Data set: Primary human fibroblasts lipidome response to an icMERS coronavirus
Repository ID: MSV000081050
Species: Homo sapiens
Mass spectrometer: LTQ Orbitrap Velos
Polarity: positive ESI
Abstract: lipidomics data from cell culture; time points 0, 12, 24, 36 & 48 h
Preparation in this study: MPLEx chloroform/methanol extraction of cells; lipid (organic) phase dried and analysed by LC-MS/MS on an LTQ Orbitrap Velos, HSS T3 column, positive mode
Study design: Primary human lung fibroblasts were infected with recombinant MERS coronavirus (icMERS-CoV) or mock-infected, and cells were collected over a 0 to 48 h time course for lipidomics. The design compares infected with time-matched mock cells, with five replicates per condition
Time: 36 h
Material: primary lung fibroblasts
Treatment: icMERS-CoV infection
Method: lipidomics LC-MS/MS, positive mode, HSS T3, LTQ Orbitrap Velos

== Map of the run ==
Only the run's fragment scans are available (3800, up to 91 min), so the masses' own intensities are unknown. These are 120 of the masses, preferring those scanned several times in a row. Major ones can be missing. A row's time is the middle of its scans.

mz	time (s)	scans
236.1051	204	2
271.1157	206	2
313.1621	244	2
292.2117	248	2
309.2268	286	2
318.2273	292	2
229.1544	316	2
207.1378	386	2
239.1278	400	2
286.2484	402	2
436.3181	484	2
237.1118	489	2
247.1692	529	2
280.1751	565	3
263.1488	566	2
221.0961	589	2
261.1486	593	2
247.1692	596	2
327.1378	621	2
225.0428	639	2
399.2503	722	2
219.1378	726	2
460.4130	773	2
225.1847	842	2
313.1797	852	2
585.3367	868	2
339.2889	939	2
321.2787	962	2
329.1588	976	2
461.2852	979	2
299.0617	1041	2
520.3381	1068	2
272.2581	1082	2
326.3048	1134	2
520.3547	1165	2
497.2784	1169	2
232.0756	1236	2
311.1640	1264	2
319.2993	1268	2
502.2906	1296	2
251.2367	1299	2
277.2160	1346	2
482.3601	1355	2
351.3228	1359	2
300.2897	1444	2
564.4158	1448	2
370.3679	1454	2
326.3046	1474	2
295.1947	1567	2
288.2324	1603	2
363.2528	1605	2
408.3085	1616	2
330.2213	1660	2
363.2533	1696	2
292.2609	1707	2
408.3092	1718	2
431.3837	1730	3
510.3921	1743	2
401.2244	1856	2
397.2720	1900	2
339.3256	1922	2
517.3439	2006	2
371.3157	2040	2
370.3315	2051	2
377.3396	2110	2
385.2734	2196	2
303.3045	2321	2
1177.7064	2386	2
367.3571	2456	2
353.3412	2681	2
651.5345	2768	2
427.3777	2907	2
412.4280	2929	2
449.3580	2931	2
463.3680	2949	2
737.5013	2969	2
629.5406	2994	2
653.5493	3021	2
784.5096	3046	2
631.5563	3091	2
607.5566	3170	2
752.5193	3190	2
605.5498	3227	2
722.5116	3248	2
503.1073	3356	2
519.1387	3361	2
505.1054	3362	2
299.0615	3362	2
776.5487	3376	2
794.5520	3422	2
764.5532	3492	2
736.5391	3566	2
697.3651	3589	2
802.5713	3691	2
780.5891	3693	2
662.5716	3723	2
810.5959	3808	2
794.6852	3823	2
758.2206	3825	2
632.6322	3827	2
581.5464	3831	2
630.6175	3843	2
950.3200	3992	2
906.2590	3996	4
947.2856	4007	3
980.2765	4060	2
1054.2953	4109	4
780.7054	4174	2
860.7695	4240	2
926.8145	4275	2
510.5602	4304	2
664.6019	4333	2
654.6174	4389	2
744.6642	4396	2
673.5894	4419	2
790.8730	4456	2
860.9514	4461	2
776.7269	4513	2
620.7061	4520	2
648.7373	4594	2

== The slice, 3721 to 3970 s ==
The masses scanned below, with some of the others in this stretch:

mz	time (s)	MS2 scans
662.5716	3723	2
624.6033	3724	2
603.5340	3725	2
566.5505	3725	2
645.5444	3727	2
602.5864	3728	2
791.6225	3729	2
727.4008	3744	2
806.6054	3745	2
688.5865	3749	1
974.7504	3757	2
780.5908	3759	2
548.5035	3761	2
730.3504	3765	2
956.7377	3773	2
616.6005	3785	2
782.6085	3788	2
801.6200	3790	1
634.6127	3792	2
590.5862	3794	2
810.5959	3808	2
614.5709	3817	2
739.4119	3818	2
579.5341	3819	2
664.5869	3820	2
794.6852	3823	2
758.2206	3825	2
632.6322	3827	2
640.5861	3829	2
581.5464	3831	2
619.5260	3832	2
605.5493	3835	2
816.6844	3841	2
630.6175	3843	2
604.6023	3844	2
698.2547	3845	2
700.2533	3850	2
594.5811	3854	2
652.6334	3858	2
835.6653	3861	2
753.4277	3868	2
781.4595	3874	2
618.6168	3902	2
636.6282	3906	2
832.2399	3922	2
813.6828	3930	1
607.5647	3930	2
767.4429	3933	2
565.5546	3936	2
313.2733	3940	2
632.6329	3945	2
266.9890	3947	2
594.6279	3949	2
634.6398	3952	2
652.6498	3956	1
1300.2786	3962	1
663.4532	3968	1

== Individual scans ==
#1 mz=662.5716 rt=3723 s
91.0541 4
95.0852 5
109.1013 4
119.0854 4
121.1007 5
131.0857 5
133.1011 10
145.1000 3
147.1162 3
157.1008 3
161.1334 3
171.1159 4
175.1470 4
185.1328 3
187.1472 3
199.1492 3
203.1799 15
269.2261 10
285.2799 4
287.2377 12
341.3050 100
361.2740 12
[M+NH4]+ of DG 18:0_20:4, C41H72O5; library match, given at the level the spectrum supports. Chain lengths come from the fragments; sn-positions and double-bond positions are open.
Annotated peaks: 91.0541 C7H7+; 95.0852 C7H11+; 109.1013 C8H13+; 119.0854 C9H11+; 121.1007 C9H13+; 131.0857 C10H11+; 133.1011 C10H13+; 147.1162 C11H15+; 157.1008 C12H13+; 171.1159 C13H15+; 175.1470 C13H19+; 185.1328 C14H17+; 187.1472 C14H19+; 203.1799 C15H23+; 269.2261 C20H29+; 287.2377 C20H31O+; 341.3050 C21H41O3+; 361.2740 C23H37O3+

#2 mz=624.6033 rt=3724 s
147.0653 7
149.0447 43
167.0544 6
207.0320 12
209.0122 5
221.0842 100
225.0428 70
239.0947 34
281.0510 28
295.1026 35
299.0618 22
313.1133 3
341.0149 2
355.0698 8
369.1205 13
Low-mass fragments fit 149.0447 C5H9O5+, 147.0653 C6H11O4+.

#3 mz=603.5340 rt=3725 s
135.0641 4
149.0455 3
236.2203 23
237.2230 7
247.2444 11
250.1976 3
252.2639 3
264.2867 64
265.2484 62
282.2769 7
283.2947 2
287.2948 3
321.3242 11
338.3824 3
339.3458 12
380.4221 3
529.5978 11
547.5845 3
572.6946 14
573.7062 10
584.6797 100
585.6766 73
Ion formula probably C39H71O4+. Some main peaks are unassigned, so the spectrum may be mixed.

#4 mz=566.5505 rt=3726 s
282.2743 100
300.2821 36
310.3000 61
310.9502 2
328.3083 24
Composition C36H72NO3+; not identified further. This scan alone may not settle the call. Some main peaks are unassigned, so the spectrum may be mixed.

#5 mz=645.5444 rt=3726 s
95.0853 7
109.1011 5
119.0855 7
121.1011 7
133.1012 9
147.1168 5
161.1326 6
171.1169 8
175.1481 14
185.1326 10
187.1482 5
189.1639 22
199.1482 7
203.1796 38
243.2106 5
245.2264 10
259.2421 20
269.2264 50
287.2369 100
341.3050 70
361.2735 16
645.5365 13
Appears at about the same time as scan 1, and together they fit one molecule, C41H72O5, as [M+NH4]+ there and [M+H]+ here. The ion is then C41H73O5+.
Annotated peaks: 95.0853 C7H11+; 109.1011 C8H13+; 119.0855 C9H11+; 121.1011 C9H13+; 133.1012 C10H13+; 147.1168 C11H15+; 161.1326 C12H17+; 171.1169 C13H15+; 175.1481 C13H19+; 185.1326 C14H17+; 187.1482 C14H19+; 189.1639 C14H21+; 199.1482 C15H19+; 203.1796 C15H23+; 243.2106 C18H27+; 245.2264 C18H29+; 259.2421 C19H31+; 269.2264 C20H29+; 287.2369 C20H31O+; 341.3050 C21H41O3+; 361.2735 C23H37O3+

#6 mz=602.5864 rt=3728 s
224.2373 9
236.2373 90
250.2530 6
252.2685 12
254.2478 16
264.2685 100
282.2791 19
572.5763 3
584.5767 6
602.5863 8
Level 3: Cer 40:2;O2 | C40H77NO3 | [M+H-H2O]+. Only the total of carbons and double bonds is known.
Annotated peaks: 224.2373 C15H30N+; 236.2373 C16H30N+; 250.2530 C17H32N+; 252.2685 C17H34N+; 254.2478 C16H32NO+; 264.2685 C18H34N+; 282.2791 C18H36NO+; 584.5767 C40H74NO+ (H2O lost); 602.5863 C40H76NO2+ (precursor)

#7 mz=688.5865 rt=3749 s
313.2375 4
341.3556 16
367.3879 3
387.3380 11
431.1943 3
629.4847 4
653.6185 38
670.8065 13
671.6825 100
Ion formula probably C43H78NO5+. Some main peaks are unassigned, so the spectrum may be mixed.

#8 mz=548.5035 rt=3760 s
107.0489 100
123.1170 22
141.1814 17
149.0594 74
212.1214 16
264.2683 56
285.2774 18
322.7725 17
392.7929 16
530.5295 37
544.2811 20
Composition C35H66NO3+; not identified further. Class: Fatty Acyls.
Annotated peaks: 107.0489 C7H7O+; 123.1170 C9H15+; 149.0594 C9H9O2+; 264.2683 C18H34N+

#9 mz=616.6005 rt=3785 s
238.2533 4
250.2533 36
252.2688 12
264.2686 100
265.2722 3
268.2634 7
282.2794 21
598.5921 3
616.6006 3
[M+H-H2O]+ of Cer 41:2;O2, C41H79NO3 (rule-based lipid annotation).
Annotated peaks: 238.2533 C16H32N+; 250.2533 C17H32N+; 252.2688 C17H34N+; 264.2686 C18H34N+; 268.2634 C17H34NO+; 282.2794 C18H36NO+; 616.6006 C41H78NO2+ (precursor)

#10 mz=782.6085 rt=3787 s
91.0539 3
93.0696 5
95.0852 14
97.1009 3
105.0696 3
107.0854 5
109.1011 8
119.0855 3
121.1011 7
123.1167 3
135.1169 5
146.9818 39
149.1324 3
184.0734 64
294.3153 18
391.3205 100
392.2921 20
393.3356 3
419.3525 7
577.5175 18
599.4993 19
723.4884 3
Composition C45H85NO7P+; not identified further.
Annotated peaks: 93.0696 C7H9+; 95.0852 C7H11+; 107.0854 C8H11+; 109.1011 C8H13+; 121.1011 C9H13+; 135.1169 C10H15+; 184.0734 C5H15NO4P+; 294.3153 C20H40N+; 391.3205 C25H43O3+; 392.2921 C20H43NO4P+; 419.3525 C27H47O3+; 577.5175 C37H69O4+

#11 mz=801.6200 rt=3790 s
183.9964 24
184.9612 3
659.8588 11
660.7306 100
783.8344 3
Ion formula probably C45H87NO8P+. What was isolated is the M+1 isotope of that ion.

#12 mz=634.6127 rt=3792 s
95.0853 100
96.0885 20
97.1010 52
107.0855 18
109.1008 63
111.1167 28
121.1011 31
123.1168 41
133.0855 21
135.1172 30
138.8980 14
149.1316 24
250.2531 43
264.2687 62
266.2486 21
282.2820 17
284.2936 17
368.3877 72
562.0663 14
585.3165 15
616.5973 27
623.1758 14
Ion C41H80NO3+, likely [M+H]+ of C41H79NO3; structure open.
Annotated peaks: 95.0853 C7H11+; 97.1010 C7H13+; 107.0855 C8H11+; 109.1008 C8H13+; 111.1167 C8H15+; 121.1011 C9H13+; 123.1168 C9H15+; 135.1172 C10H15+; 149.1316 C11H17+; 250.2531 C17H32N+; 264.2687 C18H34N+; 284.2936 C18H38NO+; 368.3877 C24H50NO+

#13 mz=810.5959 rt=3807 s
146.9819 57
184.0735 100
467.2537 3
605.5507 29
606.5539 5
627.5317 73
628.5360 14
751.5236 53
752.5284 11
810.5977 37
[M+Na]+ of PC 36:1, C44H86NO8P; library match, given at the level the spectrum supports. Only the total of carbons and double bonds is known.
Annotated peaks: 146.9819 C2H5NaO4P+; 605.5507 C39H73O4+; 751.5236 C41H77NaO8P+ (C3H9N lost); 810.5977 C44H86NNaO8P+ (precursor)

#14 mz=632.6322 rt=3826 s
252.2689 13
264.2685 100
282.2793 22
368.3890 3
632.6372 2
Fragments are those of a ceramide. Mass fits Cer 18:1;O2/24:0, C42H83NO3, as [M+H-H2O]+. Double-bond positions are not determined.
Annotated peaks: 252.2689 C17H34N+; 264.2685 C18H34N+; 282.2793 C18H36NO+; 632.6372 C42H82NO2+ (precursor)

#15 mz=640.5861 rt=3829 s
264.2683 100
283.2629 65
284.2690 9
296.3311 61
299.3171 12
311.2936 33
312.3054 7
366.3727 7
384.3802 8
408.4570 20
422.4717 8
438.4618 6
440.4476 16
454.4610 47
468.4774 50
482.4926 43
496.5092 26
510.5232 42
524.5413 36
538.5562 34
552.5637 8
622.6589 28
Composition C39H78NO5+; not identified further.
Annotated peaks: 264.2683 C18H34N+; 283.2629 C18H35O2+; 296.3311 C20H42N+; 311.2936 C20H39O2+; 366.3727 C24H48NO+; 408.4570 C28H58N+; 422.4717 C29H60N+; 454.4610 C29H60NO2+; 468.4774 C30H62NO2+; 482.4926 C31H64NO2+; 496.5092 C32H66NO2+; 510.5232 C33H68NO2+; 524.5413 C34H70NO2+; 538.5562 C35H72NO2+

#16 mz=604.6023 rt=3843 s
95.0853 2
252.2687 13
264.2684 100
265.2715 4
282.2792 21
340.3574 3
ceramide; Cer 18:1;O2/22:0; C40H79NO3; [M+H-H2O]+.
Annotated peaks: 252.2687 C17H34N+; 264.2684 C18H34N+; 282.2792 C18H36NO+

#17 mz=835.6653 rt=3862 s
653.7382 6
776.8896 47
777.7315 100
Composition C47H93N2NaO6P+; not identified further. This scan alone may not settle the call. Some main peaks are unassigned, so the spectrum may be mixed.

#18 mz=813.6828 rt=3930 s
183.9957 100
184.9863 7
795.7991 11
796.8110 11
Ion formula probably C47H94N2O6P+.

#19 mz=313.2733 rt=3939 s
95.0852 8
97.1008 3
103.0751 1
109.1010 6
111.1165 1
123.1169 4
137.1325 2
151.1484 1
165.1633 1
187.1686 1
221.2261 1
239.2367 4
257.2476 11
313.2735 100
Composition C19H37O3+; not identified further.
Annotated peaks: 95.0852 C7H11+; 97.1008 C7H13+; 103.0751 C5H11O2+; 109.1010 C8H13+; 111.1165 C8H15+; 123.1169 C9H15+; 137.1325 C10H17+; 151.1484 C11H19+; 165.1633 C12H21+; 187.1686 C11H23O2+; 221.2261 C16H29+ (C3H8O3 lost); 239.2367 C16H31O+ (C3H6O2 lost); 257.2476 C16H33O2+ (C3H4O lost); 313.2735 C19H37O3+ (precursor)

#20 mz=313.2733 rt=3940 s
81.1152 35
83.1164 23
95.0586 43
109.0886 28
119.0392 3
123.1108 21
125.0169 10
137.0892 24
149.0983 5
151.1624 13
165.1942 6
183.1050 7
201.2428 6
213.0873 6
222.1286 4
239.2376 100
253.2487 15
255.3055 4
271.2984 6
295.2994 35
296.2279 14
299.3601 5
Composition C19H37O3+; not identified further. Some main peaks are unassigned, so the spectrum may be mixed.

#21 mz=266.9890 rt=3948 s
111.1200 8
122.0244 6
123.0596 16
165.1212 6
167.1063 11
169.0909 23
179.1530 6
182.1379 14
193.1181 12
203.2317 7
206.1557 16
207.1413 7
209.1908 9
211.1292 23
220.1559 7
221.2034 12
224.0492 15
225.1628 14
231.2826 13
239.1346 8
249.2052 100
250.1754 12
Likely inorganic or metal-containing ion. This scan alone may not settle the call.

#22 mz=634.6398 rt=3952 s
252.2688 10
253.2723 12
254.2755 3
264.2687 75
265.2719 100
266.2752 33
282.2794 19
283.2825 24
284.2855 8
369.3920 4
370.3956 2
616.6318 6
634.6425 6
Ion formula probably C42H82NO2+. What was isolated is the M+2 isotope of that ion.

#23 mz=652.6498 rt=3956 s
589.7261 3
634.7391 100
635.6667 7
Ion formula probably C42H84NO3+. What was isolated is the M+2 isotope of that ion.

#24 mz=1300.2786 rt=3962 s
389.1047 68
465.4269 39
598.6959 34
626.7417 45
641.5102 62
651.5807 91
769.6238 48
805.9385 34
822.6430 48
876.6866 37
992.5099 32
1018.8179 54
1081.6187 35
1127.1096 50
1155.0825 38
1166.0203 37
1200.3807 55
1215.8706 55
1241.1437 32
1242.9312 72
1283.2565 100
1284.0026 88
Ion formula probably C84H167N2O6+. This ion alone may not settle the call. Some main peaks are unassigned, so the spectrum may be mixed.

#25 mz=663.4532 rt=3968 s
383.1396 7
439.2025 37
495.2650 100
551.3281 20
Level 2: Tris(2,4-di-tert-butylphenyl)phosphate | C42H63O4P | [M+H]+ | CC(C)(C)c1ccc(OP(=O)(Oc2ccc(C(C)(C)C)cc2C(C)(C)C)Oc2ccc(C(C)(C)C)cc2C(C)(C)C)c(C(C)(C)C)c1 Stereochemistry is not determined.
Annotated peaks: 383.1396 C22H24O4P+; 439.2025 C26H32O4P+; 495.2650 C30H40O4P+; 551.3281 C34H48O4P+

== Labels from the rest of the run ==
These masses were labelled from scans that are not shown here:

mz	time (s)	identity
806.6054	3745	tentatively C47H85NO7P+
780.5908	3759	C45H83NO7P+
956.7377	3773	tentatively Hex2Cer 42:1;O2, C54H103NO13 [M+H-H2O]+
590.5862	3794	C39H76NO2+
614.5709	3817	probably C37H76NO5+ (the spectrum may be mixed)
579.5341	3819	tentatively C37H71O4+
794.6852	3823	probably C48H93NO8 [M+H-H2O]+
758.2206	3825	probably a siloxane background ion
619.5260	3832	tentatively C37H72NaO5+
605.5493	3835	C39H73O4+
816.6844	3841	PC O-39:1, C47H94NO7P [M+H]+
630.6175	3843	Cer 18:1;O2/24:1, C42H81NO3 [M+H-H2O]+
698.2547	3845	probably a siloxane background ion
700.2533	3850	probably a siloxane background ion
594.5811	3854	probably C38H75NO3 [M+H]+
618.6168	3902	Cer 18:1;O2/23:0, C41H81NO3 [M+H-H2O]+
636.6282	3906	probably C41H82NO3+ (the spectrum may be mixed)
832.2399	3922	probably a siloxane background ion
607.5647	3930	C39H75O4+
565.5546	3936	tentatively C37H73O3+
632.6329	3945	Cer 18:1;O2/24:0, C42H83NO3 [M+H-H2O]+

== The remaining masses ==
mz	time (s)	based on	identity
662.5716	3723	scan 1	putatively DG 18:0_20:4, C41H72O5 [M+NH4]+
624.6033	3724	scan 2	unlabelled
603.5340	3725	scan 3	tentatively C39H71O4+ (the spectrum may be mixed)
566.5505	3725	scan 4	probably C36H72NO3+ (the spectrum may be mixed)
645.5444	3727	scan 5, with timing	probably [M+H]+ of the molecule that gives 662.5716 (putatively DG 18:0_20:4)
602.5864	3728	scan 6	Cer 40:2;O2, C40H77NO3 [M+H-H2O]+
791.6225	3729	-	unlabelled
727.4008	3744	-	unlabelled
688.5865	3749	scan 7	tentatively C43H78NO5+ (the spectrum may be mixed)
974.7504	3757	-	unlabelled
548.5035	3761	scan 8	C35H66NO3+
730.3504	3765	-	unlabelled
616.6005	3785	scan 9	Cer 41:2;O2, C41H79NO3 [M+H-H2O]+
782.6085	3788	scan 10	C45H85NO7P+
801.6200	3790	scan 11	perhaps an isotope peak of C45H87NO8P+
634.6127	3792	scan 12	probably C41H79NO3 [M+H]+
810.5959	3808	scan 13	putatively PC 36:1, C44H86NO8P [M+Na]+
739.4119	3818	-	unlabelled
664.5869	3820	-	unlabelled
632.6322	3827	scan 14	Cer 18:1;O2/24:0, C42H83NO3 [M+H-H2O]+
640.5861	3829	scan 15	C39H78NO5+
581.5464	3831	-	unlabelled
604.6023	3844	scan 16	Cer 18:1;O2/22:0, C40H79NO3 [M+H-H2O]+
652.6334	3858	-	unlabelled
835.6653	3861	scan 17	probably C47H93N2NaO6P+ (the spectrum may be mixed)
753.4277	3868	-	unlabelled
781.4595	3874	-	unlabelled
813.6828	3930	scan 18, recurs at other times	tentatively C47H94N2O6P+ (perhaps background, or a peak's tail)
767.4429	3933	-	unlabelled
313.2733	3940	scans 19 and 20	C19H37O3+
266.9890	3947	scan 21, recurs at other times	probably an inorganic or metal-containing ion (perhaps background, or a peak's tail)
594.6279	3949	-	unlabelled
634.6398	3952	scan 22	perhaps an isotope peak of C42H82NO2+
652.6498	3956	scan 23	perhaps an isotope peak of C42H84NO3+
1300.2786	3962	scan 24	tentatively C84H167N2O6+ (the spectrum may be mixed)
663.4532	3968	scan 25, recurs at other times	putatively Tris(2,4-di-tert-butylphenyl)phosphate, C42H63O4P [M+H]+, usually a lab contaminant (perhaps background, or a peak's tail)

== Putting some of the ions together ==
- At 3723 s, 2 masses probably come from one molecule, putatively DG 18:0_20:4 (C41H72O5): 662.5716 [M+NH4]+ and 645.5444 [M+H]+.